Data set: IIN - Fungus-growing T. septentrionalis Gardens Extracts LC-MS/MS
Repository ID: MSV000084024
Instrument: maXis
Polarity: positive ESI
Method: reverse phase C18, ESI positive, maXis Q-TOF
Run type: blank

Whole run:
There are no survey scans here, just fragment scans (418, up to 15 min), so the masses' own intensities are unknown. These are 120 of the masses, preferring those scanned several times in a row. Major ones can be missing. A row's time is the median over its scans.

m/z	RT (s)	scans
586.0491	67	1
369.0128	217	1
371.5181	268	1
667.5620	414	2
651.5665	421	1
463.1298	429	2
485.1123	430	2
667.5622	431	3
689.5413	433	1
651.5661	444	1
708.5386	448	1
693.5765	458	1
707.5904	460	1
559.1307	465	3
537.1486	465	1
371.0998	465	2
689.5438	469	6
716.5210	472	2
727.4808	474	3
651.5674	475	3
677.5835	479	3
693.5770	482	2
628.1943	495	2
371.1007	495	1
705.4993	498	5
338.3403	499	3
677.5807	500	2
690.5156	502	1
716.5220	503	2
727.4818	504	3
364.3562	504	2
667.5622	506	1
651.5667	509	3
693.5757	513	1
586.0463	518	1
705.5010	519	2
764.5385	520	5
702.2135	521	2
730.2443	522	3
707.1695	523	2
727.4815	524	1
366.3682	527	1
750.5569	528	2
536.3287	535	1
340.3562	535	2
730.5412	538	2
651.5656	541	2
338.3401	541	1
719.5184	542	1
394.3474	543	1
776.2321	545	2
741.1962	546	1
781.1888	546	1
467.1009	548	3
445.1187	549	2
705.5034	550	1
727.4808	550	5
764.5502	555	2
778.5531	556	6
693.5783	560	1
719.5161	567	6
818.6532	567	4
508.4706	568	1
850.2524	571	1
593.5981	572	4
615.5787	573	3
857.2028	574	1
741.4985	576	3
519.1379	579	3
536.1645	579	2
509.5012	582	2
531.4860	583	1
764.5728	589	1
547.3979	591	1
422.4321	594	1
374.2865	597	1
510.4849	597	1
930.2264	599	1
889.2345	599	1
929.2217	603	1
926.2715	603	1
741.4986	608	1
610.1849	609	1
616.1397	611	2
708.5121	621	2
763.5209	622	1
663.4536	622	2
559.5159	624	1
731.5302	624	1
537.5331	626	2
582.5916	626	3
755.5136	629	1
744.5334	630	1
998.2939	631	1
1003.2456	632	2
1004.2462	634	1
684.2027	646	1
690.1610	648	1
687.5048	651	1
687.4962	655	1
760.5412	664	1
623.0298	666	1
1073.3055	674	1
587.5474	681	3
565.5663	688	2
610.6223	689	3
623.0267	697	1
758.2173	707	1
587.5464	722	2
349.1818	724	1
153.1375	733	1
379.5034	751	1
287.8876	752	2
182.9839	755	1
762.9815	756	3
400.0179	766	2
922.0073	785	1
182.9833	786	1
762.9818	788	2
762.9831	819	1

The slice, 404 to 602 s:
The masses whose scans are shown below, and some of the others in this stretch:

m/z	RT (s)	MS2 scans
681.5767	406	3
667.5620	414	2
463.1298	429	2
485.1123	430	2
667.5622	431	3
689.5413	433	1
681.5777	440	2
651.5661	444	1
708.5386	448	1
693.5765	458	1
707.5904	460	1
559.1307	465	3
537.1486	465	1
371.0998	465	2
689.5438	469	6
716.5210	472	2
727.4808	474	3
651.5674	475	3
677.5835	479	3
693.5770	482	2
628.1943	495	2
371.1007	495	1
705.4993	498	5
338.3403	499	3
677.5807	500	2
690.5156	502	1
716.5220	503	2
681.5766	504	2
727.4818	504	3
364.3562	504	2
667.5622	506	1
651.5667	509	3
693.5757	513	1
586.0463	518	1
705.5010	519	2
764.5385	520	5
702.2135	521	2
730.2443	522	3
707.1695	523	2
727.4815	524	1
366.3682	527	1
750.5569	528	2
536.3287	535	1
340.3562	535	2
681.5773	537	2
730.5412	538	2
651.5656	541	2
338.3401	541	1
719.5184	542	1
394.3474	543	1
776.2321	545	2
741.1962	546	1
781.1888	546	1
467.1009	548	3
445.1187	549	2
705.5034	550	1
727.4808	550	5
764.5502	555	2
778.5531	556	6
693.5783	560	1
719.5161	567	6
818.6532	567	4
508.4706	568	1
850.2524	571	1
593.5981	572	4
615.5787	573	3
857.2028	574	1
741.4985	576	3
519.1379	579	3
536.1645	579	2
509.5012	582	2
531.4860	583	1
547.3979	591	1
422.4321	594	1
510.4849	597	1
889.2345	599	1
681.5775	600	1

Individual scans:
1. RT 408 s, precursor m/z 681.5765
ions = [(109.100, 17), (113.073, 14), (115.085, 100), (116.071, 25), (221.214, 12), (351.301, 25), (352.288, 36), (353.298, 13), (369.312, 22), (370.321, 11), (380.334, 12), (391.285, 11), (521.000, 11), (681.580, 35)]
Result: Best ion formula, uncertain: C40H77N2O6+. Estimated probability 0.64.
Assigned peaks:
  m/z 109.100 C8H13+
  m/z 115.085 C5H11N2O+
  m/z 116.071 C5H10NO2+
  m/z 351.301 C21H39N2O2+
  m/z 353.298 C24H37N2+
  m/z 369.312 C21H41N2O3+
  m/z 681.580 precursor
Chance of each structure for C40H76N2O6 [M+H]+:
  CCCCCCCCCCCCCC(CC(=O)NC(CCCN)C(=O)O)OC(=O)C(O)CCCCCCCCC1CC1CCCCCC, p=29%
  CCCCCCCCCCCCCC(CC(=O)NC(CCCN)C(=O)O)OC(=O)CC(O)CCCCCCCC1CC1CCCCCC, p=17%
  something else, p=54%

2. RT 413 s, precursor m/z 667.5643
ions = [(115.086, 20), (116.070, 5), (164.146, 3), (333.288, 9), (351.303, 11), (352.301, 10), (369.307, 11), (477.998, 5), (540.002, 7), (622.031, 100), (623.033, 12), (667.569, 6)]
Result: Fragments with one fitting formula: 116.070 C5H10NO2+, 115.086 C5H11N2O+.

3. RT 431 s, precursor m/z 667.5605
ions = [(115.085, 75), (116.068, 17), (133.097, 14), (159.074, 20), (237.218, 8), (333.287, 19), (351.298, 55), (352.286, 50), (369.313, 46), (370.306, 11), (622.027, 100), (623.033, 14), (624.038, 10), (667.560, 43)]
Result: Best ion formula, uncertain: C39H75N2O6+. The call may need more than this one scan.

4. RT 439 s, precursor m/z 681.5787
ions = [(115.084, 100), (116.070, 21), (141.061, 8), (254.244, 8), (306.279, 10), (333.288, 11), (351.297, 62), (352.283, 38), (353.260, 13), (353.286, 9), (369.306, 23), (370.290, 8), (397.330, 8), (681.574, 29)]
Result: Best ion formula, uncertain: C40H77N2O6+. A better scan would help confirm this.

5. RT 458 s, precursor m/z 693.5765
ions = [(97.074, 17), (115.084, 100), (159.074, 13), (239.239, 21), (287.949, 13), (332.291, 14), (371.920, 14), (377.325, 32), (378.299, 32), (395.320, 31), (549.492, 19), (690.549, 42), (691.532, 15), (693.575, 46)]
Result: Unknown.

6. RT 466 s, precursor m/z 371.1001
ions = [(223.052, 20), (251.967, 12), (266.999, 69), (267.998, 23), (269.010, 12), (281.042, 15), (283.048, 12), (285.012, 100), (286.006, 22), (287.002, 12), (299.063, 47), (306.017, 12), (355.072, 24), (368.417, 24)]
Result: Reads as siloxane background ion. A better scan would help confirm this. Estimated probability 0.93.

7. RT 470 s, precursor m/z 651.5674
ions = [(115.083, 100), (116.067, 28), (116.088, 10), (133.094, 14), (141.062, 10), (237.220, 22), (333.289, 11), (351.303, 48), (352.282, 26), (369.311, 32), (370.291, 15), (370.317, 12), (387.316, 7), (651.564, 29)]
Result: Best ion formula, uncertain: C39H75N2O5+. A better scan would help confirm this.

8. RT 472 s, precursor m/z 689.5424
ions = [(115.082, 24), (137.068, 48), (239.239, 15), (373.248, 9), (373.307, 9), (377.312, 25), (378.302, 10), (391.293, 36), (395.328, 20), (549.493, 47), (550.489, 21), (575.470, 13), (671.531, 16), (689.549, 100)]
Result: Precursor loses H2O to 671.531. Tentative formulas, best first: C41H73N2O6+, score 0.08.

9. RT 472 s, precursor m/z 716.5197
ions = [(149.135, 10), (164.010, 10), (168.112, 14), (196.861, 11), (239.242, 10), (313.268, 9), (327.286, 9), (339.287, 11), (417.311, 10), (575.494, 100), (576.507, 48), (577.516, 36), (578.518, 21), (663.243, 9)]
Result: C39H75NO8P+; most likely C39H74NO8P as [M+H]+. No structure assigned. Estimated probability 0.80.
Assigned peaks:
  m/z 164.010 C4H7NO4P+
  m/z 327.286 C20H39O3+
  m/z 339.287 C21H39O3+
  m/z 417.311 C23H46O4P+
  m/z 576.507 C33H71NO4P+
  m/z 577.516 C37H69O4+

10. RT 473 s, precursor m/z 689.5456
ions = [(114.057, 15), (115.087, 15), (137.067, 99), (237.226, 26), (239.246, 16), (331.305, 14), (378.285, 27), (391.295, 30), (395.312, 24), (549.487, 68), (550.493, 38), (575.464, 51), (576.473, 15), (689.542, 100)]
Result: Fragments with one fitting formula: 115.087 C5H11N2O+.

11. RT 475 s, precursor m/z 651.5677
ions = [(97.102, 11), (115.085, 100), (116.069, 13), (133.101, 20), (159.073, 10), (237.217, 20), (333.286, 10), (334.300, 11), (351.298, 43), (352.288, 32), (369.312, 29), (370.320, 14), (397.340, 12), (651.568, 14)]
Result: Best ion formula, uncertain: C39H75N2O5+. Estimated probability 0.58.
Assigned peaks:
  m/z 97.102 C7H13+
  m/z 115.085 C5H11N2O+
  m/z 133.101 C10H13+
  m/z 351.298 C21H39N2O2+
  m/z 369.312 C21H41N2O3+
  m/z 397.340 C23H45N2O3+
Chance of each structure for C39H74N2O5 [M+H]+:
  CCCCCCCCC=CCCCCCCCC(=O)OC(CCCCCCCC)CCCCCCC(=O)NC(CCCN)C(=O)O, p=18%
  CCCCCCC=CCCCCCCCC(=O)OC(CCCCCCCCC)CCCCCCCC(=O)NC(CCCN)C(=O)O, p=7%
  CCCCCCCCC=CCCCC(CCCCCCCC(=O)NC(CCCN)C(=O)O)OC(=O)CCCCCCCCCCC, p=3%
  something else, p=72%

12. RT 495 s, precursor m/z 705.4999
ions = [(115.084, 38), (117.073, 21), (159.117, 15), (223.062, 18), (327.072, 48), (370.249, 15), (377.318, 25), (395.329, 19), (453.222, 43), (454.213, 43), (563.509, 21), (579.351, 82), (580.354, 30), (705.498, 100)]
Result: Fragments with one fitting formula: 159.117 C12H15+.

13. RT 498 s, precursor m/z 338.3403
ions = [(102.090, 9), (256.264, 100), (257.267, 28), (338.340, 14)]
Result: [M+H]+ of C22H43NO; a weak lead is N-cyclohexylhexadecanamide, CCCCCCCCCCCCCCCC(=O)NC1CCCCC1 or something close to it. A better scan would help confirm this. Estimated probability 0.67.
Assigned peaks:
  m/z 256.264 C16H34NO+ (loss of C6H10)
  m/z 338.340 precursor

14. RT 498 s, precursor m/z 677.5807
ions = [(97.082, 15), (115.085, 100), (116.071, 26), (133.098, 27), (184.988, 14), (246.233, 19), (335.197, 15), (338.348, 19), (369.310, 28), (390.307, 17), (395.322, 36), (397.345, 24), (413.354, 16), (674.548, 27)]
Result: Fragments with one fitting formula: 116.071 C5H10NO2+, 115.085 C5H11N2O+.

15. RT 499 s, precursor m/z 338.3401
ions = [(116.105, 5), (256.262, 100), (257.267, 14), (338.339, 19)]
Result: [M+H]+ of C22H43NO; a weak lead is N-cyclohexylhexadecanamide, CCCCCCCCCCCCCCCC(=O)NC1CCCCC1 or something close to it. A better scan would help confirm this. Estimated probability 0.67.
Assigned peaks:
  m/z 256.262 C16H34NO+ (loss of C6H10)
  m/z 338.339 precursor

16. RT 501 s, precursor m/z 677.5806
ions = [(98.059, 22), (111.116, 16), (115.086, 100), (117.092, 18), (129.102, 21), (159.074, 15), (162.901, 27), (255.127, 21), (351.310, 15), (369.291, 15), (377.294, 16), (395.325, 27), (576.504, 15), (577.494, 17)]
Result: Fragments with one fitting formula: 117.092 C6H13O2+, 115.086 C5H11N2O+, 111.116 C8H15+.

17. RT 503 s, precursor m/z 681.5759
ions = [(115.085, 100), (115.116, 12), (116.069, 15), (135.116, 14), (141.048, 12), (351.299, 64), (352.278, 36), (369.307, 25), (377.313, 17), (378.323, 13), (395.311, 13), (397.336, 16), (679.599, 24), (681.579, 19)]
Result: C40H77N2O6+; most likely C40H76N2O6 as [M+H]+. No structure assigned. Estimated probability 0.74.
Assigned peaks:
  m/z 115.085 C5H11N2O+
  m/z 135.116 C10H15+
  m/z 351.299 C21H39N2O2+
  m/z 378.323 C20H44NO5+
  m/z 395.311 C19H43N2O6+
  m/z 681.579 precursor
Chance of each structure for C40H76N2O6 [M+H]+:
  CCCCCCCCCCCCCC(CC(=O)NC(CCCN)C(=O)O)OC(=O)C(O)CCCCCCCCC1CC1CCCCCC, p=38%
  CCCCCCCCCCCCCC(CC(=O)NC(CCCN)C(=O)O)OC(=O)CC(O)CCCCCCCC1CC1CCCCCC, p=20%
  something else, p=42%

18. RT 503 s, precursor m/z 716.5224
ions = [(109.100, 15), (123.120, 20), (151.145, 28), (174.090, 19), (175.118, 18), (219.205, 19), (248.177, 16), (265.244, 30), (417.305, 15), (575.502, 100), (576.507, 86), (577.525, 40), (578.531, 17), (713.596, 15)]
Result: Ion formula C39H75NO8P+; adduct and structure open.

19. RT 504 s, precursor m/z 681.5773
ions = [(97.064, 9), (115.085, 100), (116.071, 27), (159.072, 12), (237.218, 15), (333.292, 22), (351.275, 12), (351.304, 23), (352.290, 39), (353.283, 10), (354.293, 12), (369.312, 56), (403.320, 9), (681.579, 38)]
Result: C40H77N2O6+; most likely C40H76N2O6 as [M+H]+. No structure assigned.

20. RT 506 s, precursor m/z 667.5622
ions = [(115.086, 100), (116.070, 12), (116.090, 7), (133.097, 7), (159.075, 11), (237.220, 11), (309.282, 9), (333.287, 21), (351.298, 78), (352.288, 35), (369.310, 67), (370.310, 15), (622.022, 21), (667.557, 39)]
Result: C39H75N2O6+; most likely C39H74N2O6 as [M+H]+. No structure assigned. Estimated probability 0.83.
Assigned peaks:
  m/z 115.086 C5H11N2O+
  m/z 116.070 C5H10NO2+
  m/z 133.097 C5H13N2O2+
  m/z 159.075 C6H11N2O3+
  m/z 237.220 C16H29O+
  m/z 351.298 C21H39N2O2+
  m/z 369.310 C21H41N2O3+
  m/z 667.557 precursor

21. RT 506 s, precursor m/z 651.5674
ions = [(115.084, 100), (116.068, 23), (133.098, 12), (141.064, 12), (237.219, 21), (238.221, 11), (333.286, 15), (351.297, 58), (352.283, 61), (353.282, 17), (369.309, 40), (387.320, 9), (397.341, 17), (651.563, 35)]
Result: C39H75N2O5+; most likely C39H74N2O5 as [M+H]+. No structure assigned. Estimated probability 0.90. Likely class: Carboxylic acids and derivatives.
Assigned peaks:
  m/z 133.098 C5H13N2O2+
  m/z 351.297 C21H39N2O2+
  m/z 352.283 C21H38NO3+
  m/z 369.309 C21H41N2O3+
  m/z 387.320 C21H43N2O4+
  m/z 397.341 C23H45N2O3+
  m/z 651.563 precursor
Chance of each structure for C39H74N2O5 [M+H]+:
  CCCCCCCCC=CCCCCCCCC(=O)OC(CCCCCCCCCCCCC)CC(=O)NC(CCCN)C(=O)O (in silico), p=9%
  CCCCCCCCC=CCCCCCCCC(=O)OC(CCCCCCCC)CCCCCCC(=O)NC(CCCN)C(=O)O, p=7%
  something else, p=84%

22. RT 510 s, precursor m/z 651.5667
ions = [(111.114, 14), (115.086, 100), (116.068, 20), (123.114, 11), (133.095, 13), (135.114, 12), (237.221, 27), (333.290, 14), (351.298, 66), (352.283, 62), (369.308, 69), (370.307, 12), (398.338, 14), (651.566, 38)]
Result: Best ion formula, uncertain: C39H75N2O5+. Estimated probability 0.57.
Assigned peaks:
  m/z 115.086 C5H11N2O+
  m/z 237.221 C16H29O+
  m/z 333.290 C21H37N2O+
  m/z 351.298 C21H39N2O2+
  m/z 352.283 C21H38NO3+
  m/z 369.308 C21H41N2O3+
  m/z 651.566 precursor
Chance of each structure for C39H74N2O5 [M+H]+:
  CCCCCCCCC=CCCCCCCCC(=O)OC(CCCCCCCC)CCCCCCC(=O)NC(CCCN)C(=O)O, p=18%
  something else, p=82%

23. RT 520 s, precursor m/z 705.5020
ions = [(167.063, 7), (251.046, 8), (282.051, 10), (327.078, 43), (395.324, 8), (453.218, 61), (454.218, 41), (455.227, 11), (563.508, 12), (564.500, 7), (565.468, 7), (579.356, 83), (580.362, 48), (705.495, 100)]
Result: Best ion formula, uncertain: C45H70O4P+. Estimated probability 0.64.
Assigned peaks:
  m/z 251.046 C12H12O4P+
  m/z 453.218 C27H34O4P+
  m/z 579.356 C36H52O4P+
  m/z 705.495 precursor

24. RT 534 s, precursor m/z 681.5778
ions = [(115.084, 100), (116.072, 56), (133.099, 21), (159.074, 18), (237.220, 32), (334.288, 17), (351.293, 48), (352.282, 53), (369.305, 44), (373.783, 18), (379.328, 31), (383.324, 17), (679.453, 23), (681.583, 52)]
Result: Best ion formula, uncertain: C40H77N2O6+.

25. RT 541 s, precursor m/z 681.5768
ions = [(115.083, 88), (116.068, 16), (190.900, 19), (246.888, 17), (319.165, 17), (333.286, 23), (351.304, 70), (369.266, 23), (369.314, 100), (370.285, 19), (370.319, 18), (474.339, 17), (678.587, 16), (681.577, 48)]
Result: C40H77N2O6+; most likely C40H76N2O6 as [M+H]+. No structure assigned. Estimated probability 0.78.
Assigned peaks:
  m/z 351.304 C26H39+
  m/z 369.314 C26H41O+
  m/z 681.577 precursor
Chance of each structure for C40H76N2O6 [M+H]+:
  CCCCCCCCCCCCCC(CC(=O)NC(CCCN)C(=O)O)OC(=O)C(O)CCCCCCCCC1CC1CCCCCC, p=37%
  CCCCCCCCCCCCCC(CC(=O)NC(CCCN)C(=O)O)OC(=O)CC(O)CCCCCCCC1CC1CCCCCC, p=27%
  something else, p=36%

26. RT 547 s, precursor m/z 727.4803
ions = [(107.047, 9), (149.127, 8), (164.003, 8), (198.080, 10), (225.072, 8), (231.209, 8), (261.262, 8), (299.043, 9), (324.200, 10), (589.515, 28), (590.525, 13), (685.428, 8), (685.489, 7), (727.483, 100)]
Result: Fragments with one fitting formula: 149.127 C6H17N2O2+.

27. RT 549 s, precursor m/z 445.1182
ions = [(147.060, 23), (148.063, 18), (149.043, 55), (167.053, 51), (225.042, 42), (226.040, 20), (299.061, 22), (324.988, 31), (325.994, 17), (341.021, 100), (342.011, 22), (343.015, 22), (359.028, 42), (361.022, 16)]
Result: Reads as siloxane background ion. Estimated probability 0.95.

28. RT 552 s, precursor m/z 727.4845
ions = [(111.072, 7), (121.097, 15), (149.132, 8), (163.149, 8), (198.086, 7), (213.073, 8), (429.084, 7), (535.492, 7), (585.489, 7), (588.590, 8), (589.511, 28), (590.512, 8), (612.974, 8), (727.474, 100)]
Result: Fragments with one fitting formula: 163.149 C12H19+, 149.132 C11H17+, 121.097 C4H13N2O2+.

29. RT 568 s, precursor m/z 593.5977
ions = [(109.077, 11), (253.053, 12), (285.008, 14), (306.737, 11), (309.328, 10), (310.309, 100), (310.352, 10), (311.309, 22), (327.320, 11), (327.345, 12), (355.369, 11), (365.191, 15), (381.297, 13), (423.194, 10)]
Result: C38H77N2O2+; most likely C38H76N2O2 as [M+H]+. No structure assigned. Estimated probability 0.74.
Assigned peaks:
  m/z 109.077 C6H9N2+
  m/z 309.328 C20H41N2+
  m/z 310.309 C20H40NO+
  m/z 355.369 C22H47N2O+
Chance of each structure for C38H76N2O2 [M+H]+:
  CCCCCCCCCCCCCCCCCC(=O)NCCNC(=O)CCCCCCCCCCCCCCCCC, p=46%
  CC(C)CCCCCCCCCCCCCCC(=O)NCCNC(=O)CCCCCCCCCCCCCCC(C)C, p=9%
  something else, p=45%

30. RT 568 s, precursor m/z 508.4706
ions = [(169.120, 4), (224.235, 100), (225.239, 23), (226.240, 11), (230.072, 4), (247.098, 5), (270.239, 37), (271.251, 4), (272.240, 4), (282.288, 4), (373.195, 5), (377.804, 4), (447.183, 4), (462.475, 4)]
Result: Best ion formula, uncertain: C32H62NO3+. This ion alone may not settle the call. Estimated probability 0.67.
Assigned peaks:
  m/z 224.235 C15H30N+

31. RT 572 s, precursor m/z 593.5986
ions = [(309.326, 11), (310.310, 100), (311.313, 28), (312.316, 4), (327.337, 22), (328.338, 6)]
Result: [M+H]+ of C38H76N2O2; probably CCCCCCCCCCCCCCCCCC(=O)NCCNC(=O)CCCCCCCCCCCCCCCCC or a near isomer. Estimated probability 0.74.
Assigned peaks:
  m/z 309.326 C20H41N2+
  m/z 310.310 C20H40NO+
  m/z 327.337 C20H43N2O+

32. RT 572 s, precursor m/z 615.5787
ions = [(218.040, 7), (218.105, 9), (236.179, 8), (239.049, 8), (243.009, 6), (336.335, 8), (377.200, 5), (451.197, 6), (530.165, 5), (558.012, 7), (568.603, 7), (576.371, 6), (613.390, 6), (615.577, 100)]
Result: Comes out with scan 31, and together they fit one molecule, C38H76N2O2, as [M+H]+ there and [M+Na]+ here. The ion is then C38H76N2NaO2+.

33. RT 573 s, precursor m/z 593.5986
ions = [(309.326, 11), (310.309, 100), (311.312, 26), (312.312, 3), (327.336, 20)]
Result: [M+H]+ of C38H76N2O2; probably CCCCCCCCCCCCCCCCCC(=O)NCCNC(=O)CCCCCCCCCCCCCCCCC or a near isomer. Estimated probability 0.74.
Assigned peaks:
  m/z 309.326 C20H41N2+
  m/z 310.309 C20H40NO+
  m/z 327.336 C20H43N2O+

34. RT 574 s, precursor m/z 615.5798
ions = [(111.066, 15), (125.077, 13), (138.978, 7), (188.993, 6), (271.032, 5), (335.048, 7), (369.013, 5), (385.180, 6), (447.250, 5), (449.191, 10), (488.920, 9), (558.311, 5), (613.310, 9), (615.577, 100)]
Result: Appears at about the same time as scan 31, and together they fit one molecule, C38H76N2O2, as [M+H]+ there and [M+Na]+ here. So this ion is probably C38H76N2NaO2+.

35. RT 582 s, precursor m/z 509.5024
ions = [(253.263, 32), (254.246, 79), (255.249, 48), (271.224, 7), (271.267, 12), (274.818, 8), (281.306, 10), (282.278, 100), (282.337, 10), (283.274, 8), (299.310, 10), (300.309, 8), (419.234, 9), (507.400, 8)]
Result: [M+H]+ of C32H64N2O2; probably N-[2-(tetradecanoylamino)ethyl]hexadecanamide, CCCCCCCCCCCCCCCC(=O)NCCNC(=O)CCCCCCCCCCCCC or a near isomer. A better scan would help confirm this. Estimated probability 0.73.
Assigned peaks:
  m/z 253.263 C16H33N2+
  m/z 254.246 C16H32NO+
  m/z 282.278 C18H36NO+
  m/z 283.274 C17H35N2O+

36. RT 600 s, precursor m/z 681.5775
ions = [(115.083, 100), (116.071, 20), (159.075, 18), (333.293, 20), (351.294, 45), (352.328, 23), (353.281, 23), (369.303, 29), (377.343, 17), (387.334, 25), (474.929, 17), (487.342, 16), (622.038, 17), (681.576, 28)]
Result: C40H77N2O6+; most likely C40H76N2O6 as [M+H]+. No structure assigned.

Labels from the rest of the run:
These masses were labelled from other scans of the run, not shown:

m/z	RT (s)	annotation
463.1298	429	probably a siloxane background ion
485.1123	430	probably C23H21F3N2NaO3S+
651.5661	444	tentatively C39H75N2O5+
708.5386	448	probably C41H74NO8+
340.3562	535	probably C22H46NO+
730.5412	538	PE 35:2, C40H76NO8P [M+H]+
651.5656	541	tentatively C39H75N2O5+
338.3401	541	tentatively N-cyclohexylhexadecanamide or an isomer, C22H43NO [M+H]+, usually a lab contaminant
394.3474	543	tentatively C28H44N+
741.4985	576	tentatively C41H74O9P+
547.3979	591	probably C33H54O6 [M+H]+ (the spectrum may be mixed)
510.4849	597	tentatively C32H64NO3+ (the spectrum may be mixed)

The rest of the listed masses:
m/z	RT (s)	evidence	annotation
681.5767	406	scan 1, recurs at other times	tentatively C40H77N2O6+ (perhaps background, or a peak's tail)
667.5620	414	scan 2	unlabelled
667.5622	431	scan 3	tentatively C39H75N2O6+
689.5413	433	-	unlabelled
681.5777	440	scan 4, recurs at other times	tentatively C40H77N2O6+ (perhaps background, or a peak's tail)
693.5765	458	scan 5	unlabelled
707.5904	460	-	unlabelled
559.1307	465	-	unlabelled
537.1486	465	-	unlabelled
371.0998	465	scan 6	probably a siloxane background ion
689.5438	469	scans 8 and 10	unlabelled
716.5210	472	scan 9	probably C39H74NO8P [M+H]+
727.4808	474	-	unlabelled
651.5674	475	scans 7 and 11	tentatively C39H75N2O5+
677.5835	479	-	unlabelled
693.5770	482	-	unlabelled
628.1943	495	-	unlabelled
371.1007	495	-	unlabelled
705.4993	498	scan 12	unlabelled
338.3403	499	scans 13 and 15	tentatively N-cyclohexylhexadecanamide or an isomer, C22H43NO [M+H]+, usually a lab contaminant
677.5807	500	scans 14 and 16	unlabelled
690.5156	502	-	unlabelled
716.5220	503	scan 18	probably C39H75NO8P+
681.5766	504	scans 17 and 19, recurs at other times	probably C40H76N2O6 [M+H]+ (perhaps background, or a peak's tail)
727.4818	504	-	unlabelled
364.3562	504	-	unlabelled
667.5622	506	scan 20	probably C39H74N2O6 [M+H]+
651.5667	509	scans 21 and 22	probably C39H74N2O5 [M+H]+
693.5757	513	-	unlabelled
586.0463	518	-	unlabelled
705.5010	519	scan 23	tentatively C45H70O4P+
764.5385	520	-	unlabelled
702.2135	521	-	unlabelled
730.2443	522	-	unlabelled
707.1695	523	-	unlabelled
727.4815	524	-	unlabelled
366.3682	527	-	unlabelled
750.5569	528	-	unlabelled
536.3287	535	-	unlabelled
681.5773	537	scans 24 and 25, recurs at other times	probably C40H76N2O6 [M+H]+ (perhaps background, or a peak's tail)
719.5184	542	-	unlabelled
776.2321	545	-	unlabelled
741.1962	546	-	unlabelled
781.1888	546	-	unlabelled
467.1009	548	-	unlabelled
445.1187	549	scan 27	probably a siloxane background ion
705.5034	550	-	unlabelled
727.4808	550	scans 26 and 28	unlabelled
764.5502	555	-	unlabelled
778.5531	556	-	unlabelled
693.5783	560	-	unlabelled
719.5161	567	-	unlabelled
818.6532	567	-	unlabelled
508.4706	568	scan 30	tentatively C32H62NO3+
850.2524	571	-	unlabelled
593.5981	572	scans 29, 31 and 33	likely CCCCCCCCCCCCCCCCCC(=O)NCCNC(=O)CCCCCCCCCCCCCCCCC or an isomer, C38H76N2O2 [M+H]+, usually a lab contaminant
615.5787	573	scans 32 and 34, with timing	probably [M+Na]+ of the molecule that gives 593.5981 (C38H76N2O2), usually a lab contaminant
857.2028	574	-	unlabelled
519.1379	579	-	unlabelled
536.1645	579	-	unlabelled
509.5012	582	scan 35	likely N-[2-(tetradecanoylamino)ethyl]hexadecanamide or an isomer, C32H64N2O2 [M+H]+, usually a lab contaminant
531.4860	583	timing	probably [M+Na]+ of the molecule that gives 509.5012 (C32H64N2O2), usually a lab contaminant
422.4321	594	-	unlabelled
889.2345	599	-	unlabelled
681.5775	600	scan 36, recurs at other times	probably C40H76N2O6 [M+H]+ (perhaps background, or a peak's tail)

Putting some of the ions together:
- At 572 s, 2 masses probably come from one molecule, likely CCCCCCCCCCCCCCCCCC(=O)NCCNC(=O)CCCCCCCCCCCCCCCCC or an isomer (C38H76N2O2), usually a lab contaminant: 593.5981 [M+H]+ and 615.5787 [M+Na]+.
- At 582 s, 2 masses probably come from one molecule, likely N-[2-(tetradecanoylamino)ethyl]hexadecanamide or an isomer (C32H64N2O2), usually a lab contaminant: 509.5012 [M+H]+ and 531.4860 [M+Na]+.